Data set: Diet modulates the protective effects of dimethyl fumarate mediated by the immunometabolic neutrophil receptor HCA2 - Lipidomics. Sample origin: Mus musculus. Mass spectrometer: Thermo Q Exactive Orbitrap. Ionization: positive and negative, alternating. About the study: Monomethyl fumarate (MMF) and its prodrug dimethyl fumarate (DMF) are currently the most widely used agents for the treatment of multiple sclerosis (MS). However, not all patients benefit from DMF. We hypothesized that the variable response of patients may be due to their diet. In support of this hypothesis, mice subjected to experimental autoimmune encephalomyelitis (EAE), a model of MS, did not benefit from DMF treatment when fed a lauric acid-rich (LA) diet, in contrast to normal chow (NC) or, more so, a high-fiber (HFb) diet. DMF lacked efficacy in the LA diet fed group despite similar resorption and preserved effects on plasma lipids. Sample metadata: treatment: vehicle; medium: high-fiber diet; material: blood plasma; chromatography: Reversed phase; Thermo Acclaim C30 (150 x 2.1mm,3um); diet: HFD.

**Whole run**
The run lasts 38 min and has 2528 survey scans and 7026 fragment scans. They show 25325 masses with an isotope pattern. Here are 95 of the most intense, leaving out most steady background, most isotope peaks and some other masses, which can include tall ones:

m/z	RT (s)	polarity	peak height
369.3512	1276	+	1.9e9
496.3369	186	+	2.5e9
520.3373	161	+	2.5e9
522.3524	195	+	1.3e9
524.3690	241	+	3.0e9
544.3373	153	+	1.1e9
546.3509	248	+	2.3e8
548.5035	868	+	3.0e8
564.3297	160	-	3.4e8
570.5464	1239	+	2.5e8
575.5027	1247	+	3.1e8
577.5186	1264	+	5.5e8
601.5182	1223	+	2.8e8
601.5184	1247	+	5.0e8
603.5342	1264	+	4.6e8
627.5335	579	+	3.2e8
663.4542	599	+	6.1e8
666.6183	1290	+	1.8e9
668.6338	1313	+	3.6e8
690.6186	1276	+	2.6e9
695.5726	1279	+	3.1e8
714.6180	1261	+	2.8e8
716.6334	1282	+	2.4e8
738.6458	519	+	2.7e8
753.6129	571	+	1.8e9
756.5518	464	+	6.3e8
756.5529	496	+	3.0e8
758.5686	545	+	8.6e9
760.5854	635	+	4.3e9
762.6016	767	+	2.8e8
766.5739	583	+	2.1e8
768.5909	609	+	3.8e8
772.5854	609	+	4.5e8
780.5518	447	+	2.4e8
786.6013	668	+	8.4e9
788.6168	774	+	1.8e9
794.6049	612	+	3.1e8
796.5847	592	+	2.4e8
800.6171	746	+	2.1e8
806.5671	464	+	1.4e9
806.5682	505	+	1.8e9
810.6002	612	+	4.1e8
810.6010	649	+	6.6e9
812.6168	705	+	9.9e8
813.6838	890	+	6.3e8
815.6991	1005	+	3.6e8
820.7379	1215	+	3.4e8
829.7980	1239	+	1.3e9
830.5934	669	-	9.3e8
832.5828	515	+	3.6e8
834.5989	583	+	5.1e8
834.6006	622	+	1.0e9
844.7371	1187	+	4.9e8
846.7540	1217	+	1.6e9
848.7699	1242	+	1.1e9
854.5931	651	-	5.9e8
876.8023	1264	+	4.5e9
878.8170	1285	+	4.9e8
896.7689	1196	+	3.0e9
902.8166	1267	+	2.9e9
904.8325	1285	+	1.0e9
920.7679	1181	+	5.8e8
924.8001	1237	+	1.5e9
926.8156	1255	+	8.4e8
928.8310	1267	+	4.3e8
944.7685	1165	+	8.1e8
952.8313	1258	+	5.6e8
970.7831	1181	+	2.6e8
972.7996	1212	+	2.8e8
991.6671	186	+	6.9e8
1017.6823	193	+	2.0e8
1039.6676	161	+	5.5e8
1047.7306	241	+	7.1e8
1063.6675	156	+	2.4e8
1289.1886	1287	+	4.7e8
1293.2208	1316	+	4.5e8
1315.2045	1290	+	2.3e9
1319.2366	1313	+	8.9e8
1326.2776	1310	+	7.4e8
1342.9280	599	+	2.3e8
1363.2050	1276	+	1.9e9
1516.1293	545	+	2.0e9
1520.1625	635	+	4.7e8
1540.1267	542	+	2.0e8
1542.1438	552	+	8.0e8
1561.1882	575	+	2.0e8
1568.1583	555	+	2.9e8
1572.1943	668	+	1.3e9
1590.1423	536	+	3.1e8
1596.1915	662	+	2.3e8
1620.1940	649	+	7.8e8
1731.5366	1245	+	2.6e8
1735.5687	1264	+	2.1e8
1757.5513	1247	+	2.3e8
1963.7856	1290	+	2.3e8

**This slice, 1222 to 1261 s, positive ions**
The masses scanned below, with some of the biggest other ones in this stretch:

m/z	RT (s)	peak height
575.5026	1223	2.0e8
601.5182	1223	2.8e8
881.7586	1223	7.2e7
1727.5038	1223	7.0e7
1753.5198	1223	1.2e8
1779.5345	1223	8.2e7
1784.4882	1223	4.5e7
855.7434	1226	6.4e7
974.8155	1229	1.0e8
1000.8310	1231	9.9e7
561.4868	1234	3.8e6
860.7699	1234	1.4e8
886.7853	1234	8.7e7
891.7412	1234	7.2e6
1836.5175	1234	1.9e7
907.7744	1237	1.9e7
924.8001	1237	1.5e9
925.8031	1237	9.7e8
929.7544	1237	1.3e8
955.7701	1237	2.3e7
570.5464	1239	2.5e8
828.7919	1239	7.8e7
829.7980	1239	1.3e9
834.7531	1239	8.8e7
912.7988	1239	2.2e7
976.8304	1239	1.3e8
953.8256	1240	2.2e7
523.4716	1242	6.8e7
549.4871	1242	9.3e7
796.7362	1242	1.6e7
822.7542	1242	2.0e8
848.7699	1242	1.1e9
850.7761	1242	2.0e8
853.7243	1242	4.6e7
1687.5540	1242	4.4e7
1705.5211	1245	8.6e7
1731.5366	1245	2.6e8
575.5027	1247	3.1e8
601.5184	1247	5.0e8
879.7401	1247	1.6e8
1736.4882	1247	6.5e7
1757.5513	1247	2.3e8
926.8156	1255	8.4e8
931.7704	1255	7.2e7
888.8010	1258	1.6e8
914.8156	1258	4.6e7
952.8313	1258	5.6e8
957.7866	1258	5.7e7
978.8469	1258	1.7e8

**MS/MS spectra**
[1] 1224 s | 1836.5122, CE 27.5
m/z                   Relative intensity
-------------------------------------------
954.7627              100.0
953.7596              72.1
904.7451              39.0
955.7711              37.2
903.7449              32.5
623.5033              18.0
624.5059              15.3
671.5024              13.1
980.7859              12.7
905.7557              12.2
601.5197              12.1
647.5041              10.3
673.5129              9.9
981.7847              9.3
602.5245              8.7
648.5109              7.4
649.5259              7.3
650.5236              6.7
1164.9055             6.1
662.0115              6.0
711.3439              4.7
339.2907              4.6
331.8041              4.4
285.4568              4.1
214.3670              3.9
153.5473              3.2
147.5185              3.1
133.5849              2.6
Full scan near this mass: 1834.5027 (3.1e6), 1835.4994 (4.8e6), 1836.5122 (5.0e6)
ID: Tentative composition C118H204NaO12+. Another ion of the same compound would help confirm this. Much of the strong signal is not assigned to this ion.

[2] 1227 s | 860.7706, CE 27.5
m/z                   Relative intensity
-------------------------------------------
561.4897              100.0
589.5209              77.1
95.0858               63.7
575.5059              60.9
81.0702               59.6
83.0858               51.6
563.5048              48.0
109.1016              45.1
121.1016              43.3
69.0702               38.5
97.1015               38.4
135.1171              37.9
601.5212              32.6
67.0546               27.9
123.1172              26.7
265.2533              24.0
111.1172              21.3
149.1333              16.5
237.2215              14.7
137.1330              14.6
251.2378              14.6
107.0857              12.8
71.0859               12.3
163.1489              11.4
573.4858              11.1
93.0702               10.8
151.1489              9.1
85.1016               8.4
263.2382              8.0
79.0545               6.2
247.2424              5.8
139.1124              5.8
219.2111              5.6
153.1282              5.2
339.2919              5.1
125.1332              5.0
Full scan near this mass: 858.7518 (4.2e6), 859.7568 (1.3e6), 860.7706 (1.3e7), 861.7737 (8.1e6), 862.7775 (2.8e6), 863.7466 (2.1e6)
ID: [M+NH4]+ of TG 51:3, C54H98O6 (rule-based lipid annotation). Only the total of carbons and double bonds is known.

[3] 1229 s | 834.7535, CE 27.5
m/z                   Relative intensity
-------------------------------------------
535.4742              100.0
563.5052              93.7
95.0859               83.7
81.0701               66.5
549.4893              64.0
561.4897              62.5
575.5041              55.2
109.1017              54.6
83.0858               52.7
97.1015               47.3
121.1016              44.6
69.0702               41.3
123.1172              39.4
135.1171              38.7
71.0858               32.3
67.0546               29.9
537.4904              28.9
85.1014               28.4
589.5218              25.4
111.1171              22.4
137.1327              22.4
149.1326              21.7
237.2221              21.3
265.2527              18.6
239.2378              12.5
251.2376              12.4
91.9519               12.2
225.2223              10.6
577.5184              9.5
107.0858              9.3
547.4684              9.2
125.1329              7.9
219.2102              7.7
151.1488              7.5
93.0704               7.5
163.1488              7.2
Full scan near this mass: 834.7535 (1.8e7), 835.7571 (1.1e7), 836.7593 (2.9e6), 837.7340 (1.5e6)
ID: Level 3: TG 49:2 | C52H96O6 | [M+NH4]+. Sum composition; the individual chains are not resolved.

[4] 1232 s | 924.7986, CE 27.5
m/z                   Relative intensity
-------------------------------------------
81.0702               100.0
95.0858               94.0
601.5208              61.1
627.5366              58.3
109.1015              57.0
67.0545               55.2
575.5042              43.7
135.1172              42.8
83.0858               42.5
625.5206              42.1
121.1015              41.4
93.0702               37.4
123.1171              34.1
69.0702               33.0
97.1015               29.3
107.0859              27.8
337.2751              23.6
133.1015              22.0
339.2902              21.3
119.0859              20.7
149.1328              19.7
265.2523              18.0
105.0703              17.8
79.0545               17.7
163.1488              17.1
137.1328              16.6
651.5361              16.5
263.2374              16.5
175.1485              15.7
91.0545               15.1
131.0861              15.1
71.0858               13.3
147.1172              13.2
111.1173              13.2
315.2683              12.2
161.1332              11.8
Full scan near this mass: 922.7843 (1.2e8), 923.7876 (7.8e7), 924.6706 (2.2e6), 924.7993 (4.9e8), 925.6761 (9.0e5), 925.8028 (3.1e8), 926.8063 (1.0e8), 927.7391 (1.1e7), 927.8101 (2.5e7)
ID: Lipid: TG 56:6 (C59H102O6, [M+NH4]+). Sum composition; the individual chains are not resolved.

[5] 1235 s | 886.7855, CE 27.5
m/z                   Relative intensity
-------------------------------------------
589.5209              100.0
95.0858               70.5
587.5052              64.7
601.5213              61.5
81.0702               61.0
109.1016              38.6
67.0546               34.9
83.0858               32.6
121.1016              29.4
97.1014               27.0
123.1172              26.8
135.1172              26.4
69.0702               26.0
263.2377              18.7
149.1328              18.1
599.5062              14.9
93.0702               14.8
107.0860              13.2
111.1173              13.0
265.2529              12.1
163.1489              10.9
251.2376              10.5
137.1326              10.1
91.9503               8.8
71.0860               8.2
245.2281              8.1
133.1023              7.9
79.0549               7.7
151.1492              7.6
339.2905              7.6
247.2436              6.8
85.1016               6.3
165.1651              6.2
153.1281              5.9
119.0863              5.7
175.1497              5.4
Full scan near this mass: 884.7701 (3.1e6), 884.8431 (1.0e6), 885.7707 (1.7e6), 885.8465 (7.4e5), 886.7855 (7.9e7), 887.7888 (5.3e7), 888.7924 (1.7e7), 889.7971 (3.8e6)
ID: Lipid: TG 53:4 (C56H100O6, [M+NH4]+).

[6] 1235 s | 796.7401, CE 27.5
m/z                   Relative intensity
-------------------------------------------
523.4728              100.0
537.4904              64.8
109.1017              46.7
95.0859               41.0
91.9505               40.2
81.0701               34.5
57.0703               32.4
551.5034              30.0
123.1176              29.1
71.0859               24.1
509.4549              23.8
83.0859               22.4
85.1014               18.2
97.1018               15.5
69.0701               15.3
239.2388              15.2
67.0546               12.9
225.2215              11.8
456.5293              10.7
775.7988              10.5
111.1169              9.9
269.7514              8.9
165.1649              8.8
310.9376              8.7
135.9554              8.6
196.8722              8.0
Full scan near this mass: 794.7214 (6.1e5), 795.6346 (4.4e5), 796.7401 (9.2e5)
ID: Lipid: TG 46:0 (C49H94O6, [M+NH4]+).

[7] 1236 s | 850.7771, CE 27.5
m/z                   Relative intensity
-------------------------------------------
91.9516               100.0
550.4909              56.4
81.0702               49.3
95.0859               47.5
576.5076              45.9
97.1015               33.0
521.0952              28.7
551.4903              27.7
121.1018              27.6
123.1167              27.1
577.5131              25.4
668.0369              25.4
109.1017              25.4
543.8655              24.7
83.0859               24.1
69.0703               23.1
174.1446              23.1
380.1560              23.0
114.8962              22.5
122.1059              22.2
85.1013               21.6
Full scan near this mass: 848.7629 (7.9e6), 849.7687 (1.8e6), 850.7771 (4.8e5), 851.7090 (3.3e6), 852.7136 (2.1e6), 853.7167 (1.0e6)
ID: Tentative composition C53H102NO6+. The selected precursor is its M+2 isotope peak.

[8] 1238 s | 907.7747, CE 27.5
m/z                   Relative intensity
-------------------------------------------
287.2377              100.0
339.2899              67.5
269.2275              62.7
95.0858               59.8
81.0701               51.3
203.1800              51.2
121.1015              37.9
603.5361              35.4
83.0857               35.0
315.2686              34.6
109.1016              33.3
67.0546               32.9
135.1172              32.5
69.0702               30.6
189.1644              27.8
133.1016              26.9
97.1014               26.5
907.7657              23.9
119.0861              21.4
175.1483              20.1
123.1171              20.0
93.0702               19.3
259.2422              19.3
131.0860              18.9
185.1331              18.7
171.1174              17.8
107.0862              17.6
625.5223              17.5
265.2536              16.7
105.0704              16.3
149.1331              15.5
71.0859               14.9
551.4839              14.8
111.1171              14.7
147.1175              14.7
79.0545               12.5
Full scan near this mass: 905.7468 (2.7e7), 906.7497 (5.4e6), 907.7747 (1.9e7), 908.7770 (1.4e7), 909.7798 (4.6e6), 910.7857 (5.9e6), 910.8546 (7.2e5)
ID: Appears at about the same time as scan 4, and the two masses fit one molecule, C59H102O6, as [M+NH4]+ there and [M+H]+ here. The ion is then C59H103O6+.

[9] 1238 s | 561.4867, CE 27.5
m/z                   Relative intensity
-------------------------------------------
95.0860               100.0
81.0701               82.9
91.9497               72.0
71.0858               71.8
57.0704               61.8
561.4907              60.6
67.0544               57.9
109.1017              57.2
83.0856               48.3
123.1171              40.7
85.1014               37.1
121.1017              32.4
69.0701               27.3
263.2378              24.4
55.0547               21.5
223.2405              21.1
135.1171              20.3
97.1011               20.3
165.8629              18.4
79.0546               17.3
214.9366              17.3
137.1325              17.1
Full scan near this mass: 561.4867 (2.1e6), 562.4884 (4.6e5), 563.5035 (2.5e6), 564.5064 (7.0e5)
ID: Ion formula C36H65O4+; adduct and structure open. Estimated probability 1.00.
Ranked candidates for C36H66O5 [M+H-H2O]+:
0.04 CCCCCCC(O)CC=CCCCCCCCC(=O)OC(=O)CCCCCCCC=CCC(O)CCCCCC
0.04 CCCCCC=CCC(CCCCCCCCC(=O)O)OC(CC=CCCCCC)CCCCCCCCC(=O)O
0.04 CCCCCCC(CC=CCCCCCCCC(=O)O)OC(CC=CCCCCCCCC(=O)O)CCCCCC
0.03 CCCCCCC(O)CC=CCCCCCCCC(=O)OC(CC=CCCCCCCCC(=O)O)CCCCCC
0.85 something else

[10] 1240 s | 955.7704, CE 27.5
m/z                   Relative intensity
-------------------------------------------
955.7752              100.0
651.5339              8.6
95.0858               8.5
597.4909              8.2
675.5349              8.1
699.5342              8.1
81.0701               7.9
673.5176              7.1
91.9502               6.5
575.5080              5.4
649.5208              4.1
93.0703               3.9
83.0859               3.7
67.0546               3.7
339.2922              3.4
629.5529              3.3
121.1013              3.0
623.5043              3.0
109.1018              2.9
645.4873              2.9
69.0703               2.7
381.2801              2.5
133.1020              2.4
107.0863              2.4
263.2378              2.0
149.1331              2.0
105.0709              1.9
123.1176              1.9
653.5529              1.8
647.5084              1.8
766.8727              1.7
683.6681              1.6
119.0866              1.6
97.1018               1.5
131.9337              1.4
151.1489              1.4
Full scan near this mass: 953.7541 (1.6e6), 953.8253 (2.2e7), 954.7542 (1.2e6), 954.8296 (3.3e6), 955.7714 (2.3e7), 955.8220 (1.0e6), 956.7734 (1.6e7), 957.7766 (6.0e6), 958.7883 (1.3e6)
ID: Tentative composition C61H104NaO6+.

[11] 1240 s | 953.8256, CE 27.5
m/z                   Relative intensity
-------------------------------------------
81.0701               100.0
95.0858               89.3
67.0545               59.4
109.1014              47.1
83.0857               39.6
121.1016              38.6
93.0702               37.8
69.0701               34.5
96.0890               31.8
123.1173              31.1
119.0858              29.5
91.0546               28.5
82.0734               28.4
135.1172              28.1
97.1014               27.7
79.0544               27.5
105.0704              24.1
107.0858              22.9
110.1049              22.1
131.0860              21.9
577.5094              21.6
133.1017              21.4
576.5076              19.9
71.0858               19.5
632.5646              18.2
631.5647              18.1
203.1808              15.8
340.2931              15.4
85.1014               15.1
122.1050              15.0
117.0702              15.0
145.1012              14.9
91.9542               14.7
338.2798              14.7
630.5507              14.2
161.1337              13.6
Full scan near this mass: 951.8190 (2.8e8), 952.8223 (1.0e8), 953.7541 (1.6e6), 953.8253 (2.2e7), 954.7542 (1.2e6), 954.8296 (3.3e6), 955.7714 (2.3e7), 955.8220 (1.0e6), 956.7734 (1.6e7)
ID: Ion formula C60H109N2O6+; adduct and structure open. Another ion of the same compound would help confirm this. Estimated probability 0.97.

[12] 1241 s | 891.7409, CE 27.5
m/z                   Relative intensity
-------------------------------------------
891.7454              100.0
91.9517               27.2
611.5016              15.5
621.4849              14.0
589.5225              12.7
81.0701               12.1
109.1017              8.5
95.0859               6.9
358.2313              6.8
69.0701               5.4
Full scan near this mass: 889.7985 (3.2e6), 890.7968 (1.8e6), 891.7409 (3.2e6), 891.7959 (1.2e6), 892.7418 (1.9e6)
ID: Comes out with scan 5, and the two masses fit one molecule, C56H100O6, as [M+NH4]+ there and [M+Na]+ here. So this ion is probably C56H100NaO6+.

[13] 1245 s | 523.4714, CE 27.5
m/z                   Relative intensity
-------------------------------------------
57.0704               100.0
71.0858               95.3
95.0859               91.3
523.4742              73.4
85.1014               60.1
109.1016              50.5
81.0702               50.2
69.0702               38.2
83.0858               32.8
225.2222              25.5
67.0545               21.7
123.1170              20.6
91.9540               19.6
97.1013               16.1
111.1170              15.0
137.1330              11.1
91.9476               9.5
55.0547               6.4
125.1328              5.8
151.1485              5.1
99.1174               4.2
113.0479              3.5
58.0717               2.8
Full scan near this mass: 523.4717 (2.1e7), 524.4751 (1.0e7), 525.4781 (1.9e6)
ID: C33H63O4+; most likely C33H64O5 as [M+H-H2O]+. No structure assigned. Estimated probability 0.94. Likely class: Glycerolipids.

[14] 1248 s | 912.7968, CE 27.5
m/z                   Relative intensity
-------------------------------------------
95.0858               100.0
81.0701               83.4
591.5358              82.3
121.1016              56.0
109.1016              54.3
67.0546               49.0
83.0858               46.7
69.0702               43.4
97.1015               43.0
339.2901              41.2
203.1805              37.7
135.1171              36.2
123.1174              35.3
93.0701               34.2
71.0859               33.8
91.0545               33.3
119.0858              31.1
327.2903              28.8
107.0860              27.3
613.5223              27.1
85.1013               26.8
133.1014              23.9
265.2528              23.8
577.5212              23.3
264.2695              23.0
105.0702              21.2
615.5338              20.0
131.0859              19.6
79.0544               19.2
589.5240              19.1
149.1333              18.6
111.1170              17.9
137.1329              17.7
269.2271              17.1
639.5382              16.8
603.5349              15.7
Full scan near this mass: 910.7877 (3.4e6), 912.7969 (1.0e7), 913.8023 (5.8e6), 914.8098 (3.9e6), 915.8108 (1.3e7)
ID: Ion formula C58H106NO6+; adduct and structure open. Estimated probability 0.99.

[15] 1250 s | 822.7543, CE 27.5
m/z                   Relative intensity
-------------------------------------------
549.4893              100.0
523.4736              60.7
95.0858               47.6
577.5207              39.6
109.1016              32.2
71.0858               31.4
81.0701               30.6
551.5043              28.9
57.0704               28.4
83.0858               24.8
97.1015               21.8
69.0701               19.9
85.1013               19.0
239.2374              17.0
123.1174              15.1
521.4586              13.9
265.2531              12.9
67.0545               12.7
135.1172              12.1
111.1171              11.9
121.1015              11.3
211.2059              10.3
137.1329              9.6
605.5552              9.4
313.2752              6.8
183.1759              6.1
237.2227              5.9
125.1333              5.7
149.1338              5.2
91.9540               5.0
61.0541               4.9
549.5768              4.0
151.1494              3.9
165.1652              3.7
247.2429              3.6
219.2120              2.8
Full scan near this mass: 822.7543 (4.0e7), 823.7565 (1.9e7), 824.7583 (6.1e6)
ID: [M+NH4]+ of TG 48:1, C51H96O6 (rule-based lipid annotation). Only the total of carbons and double bonds is known.

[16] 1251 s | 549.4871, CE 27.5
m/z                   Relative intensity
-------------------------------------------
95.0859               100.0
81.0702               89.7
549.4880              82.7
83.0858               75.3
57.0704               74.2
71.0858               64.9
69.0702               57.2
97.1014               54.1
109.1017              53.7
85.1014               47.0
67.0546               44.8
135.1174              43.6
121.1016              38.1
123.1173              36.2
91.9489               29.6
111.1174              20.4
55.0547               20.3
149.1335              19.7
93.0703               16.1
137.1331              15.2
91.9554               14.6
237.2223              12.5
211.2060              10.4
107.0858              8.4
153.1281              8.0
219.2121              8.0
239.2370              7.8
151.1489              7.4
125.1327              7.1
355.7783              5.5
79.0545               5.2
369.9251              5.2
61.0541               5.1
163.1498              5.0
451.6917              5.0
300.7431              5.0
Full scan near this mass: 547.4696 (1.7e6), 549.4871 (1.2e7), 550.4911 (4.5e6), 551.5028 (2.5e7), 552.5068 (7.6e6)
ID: This mass peaks at the same time as that of scan 3, which has this ion among its fragments, so it may be a piece broken off in the ion source. Without that clue: Ion formula C35H65O4+; adduct and structure open. Estimated probability 1.00. Likely class: Glycerolipids.

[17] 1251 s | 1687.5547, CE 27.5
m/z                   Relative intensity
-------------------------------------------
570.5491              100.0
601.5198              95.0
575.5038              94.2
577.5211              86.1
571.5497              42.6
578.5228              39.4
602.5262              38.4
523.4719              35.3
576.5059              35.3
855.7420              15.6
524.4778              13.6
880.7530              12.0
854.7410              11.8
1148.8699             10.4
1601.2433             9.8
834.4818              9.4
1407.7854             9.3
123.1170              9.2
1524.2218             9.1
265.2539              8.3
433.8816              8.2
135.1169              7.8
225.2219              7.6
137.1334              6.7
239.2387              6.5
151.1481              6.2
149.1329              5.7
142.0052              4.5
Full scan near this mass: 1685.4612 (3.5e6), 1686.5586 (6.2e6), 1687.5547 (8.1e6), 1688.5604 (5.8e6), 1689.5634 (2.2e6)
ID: Tentative composition C106H208NO12+. Another ion of the same compound would help confirm this. Much of the strong signal is not assigned to this ion.

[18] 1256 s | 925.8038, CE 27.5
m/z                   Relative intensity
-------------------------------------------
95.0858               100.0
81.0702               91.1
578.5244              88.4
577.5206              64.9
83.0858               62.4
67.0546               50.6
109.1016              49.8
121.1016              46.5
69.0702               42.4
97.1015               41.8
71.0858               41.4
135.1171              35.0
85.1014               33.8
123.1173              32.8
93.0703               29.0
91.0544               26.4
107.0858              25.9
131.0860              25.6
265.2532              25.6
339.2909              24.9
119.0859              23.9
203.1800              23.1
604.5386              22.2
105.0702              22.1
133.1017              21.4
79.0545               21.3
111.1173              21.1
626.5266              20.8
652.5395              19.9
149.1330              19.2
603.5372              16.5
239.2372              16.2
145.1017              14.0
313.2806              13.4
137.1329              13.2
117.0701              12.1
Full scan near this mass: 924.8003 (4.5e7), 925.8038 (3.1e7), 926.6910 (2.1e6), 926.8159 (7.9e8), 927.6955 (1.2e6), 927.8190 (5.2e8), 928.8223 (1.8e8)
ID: Tentative composition C59H106NO6+.

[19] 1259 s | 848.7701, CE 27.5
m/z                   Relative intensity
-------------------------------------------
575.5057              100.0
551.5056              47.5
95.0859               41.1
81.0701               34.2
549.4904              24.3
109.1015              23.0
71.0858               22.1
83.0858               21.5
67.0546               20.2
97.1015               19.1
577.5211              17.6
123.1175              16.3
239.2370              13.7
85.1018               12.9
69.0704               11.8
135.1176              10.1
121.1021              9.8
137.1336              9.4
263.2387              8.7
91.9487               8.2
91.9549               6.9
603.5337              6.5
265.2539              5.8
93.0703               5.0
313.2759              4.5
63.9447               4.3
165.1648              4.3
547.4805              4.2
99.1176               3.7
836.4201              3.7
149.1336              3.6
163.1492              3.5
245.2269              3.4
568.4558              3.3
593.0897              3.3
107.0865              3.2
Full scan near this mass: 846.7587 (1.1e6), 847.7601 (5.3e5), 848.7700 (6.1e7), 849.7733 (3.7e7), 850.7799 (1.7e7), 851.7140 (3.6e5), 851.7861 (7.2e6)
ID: triacylglycerol; TG 50:2; C53H98O6; [M+NH4]+. Only the total of carbons and double bonds is known.

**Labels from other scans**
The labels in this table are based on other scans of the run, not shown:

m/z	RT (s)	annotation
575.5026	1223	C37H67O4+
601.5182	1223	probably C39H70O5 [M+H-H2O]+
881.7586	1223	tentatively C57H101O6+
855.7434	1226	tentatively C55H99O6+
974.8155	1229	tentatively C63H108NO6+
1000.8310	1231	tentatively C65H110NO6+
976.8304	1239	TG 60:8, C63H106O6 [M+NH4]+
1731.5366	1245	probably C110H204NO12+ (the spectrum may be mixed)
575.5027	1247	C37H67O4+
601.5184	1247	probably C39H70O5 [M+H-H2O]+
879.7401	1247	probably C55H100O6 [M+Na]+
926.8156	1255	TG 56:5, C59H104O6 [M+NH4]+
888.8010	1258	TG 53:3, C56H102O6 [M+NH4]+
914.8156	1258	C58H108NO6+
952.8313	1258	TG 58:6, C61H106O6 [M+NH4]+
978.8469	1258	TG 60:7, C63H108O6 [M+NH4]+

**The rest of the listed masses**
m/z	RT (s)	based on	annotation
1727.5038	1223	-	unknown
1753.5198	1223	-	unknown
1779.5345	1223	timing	probably [2M+NH4]+ of the molecule that gives 881.7586 (tentatively C57H100O6)
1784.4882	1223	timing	probably [2M+Na]+ of the molecule that gives 881.7586 (tentatively C57H100O6)
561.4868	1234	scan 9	C36H65O4+
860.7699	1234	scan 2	TG 51:3, C54H98O6 [M+NH4]+
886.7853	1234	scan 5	TG 53:4, C56H100O6 [M+NH4]+
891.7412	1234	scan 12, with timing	probably [M+Na]+ of the molecule that gives 886.7853 (TG 53:4)
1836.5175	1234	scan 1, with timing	probably [2M+Na]+ of the molecule that gives 924.8001 (TG 56:6)
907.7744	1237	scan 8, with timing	probably [M+H]+ of the molecule that gives 924.8001 (TG 56:6)
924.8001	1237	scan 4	TG 56:6, C59H102O6 [M+NH4]+
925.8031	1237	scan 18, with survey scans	probably an isotope peak of 924.8001
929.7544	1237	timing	probably [M+Na]+ of the molecule that gives 924.8001 (TG 56:6)
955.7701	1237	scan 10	tentatively C61H104NaO6+
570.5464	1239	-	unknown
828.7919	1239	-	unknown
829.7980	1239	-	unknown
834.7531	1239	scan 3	TG 49:2, C52H96O6 [M+NH4]+
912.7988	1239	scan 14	C58H106NO6+
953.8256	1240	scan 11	probably C60H109N2O6+
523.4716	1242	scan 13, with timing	C33H63O4+, probably an in-source fragment of the molecule that gives 822.7542 (TG 48:1)
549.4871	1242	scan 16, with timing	C35H65O4+, probably an in-source fragment of the molecule that gives 834.7531 (TG 49:2)
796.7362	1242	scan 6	TG 46:0, C49H94O6 [M+NH4]+
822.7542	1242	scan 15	TG 48:1, C51H96O6 [M+NH4]+
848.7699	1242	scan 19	TG 50:2, C53H98O6 [M+NH4]+
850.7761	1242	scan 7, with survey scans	probably an isotope peak of 848.7699
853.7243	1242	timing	probably [M+Na]+ of the molecule that gives 848.7699 (TG 50:2)
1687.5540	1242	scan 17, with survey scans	probably an isotope peak of 1686.5529, and not the ion that its scan alone suggests
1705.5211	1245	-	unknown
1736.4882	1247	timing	probably [2M+Na]+ of the molecule that gives 879.7401 (C55H100O6)
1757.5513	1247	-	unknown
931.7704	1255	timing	probably [M+Na]+ of the molecule that gives 926.8156 (TG 56:5)
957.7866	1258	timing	probably [M+Na]+ of the molecule that gives 952.8313 (TG 58:6)

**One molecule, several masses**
- At 1223 s, 3 masses probably come from one molecule, C57H100O6: 881.7586 [M+H]+, 1784.4882 [2M+Na]+ and 1779.5345 [2M+NH4]+.
- At 1234 s, 2 masses probably come from one molecule, TG 53:4 (C56H100O6): 886.7853 [M+NH4]+ and 891.7412 [M+Na]+.
- At 1237 s, 4 masses probably come from one molecule, TG 56:6 (C59H102O6): 924.8001 [M+NH4]+, 907.7744 [M+H]+, 929.7544 [M+Na]+ and 1836.5175 [2M+Na]+.
- At 1239 s, 2 masses probably come from one molecule, TG 49:2 (C52H96O6): 834.7531 [M+NH4]+ and 549.4871 fragment.
- At 1242 s, 2 masses probably come from one molecule, TG 50:2 (C53H98O6): 848.7699 [M+NH4]+ and 853.7243 [M+Na]+.
- At 1242 s, 2 masses probably come from one molecule, TG 48:1 (C51H96O6): 822.7542 [M+NH4]+ and 523.4716 fragment.
- At 1247 s, 2 masses probably come from one molecule, C55H100O6: 879.7401 [M+Na]+ and 1736.4882 [2M+Na]+.
- At 1255 s, 2 masses probably come from one molecule, TG 56:5 (C59H104O6): 926.8156 [M+NH4]+ and 931.7704 [M+Na]+.
- At 1258 s, 2 masses probably come from one molecule, TG 58:6 (C61H106O6): 952.8313 [M+NH4]+ and 957.7866 [M+Na]+.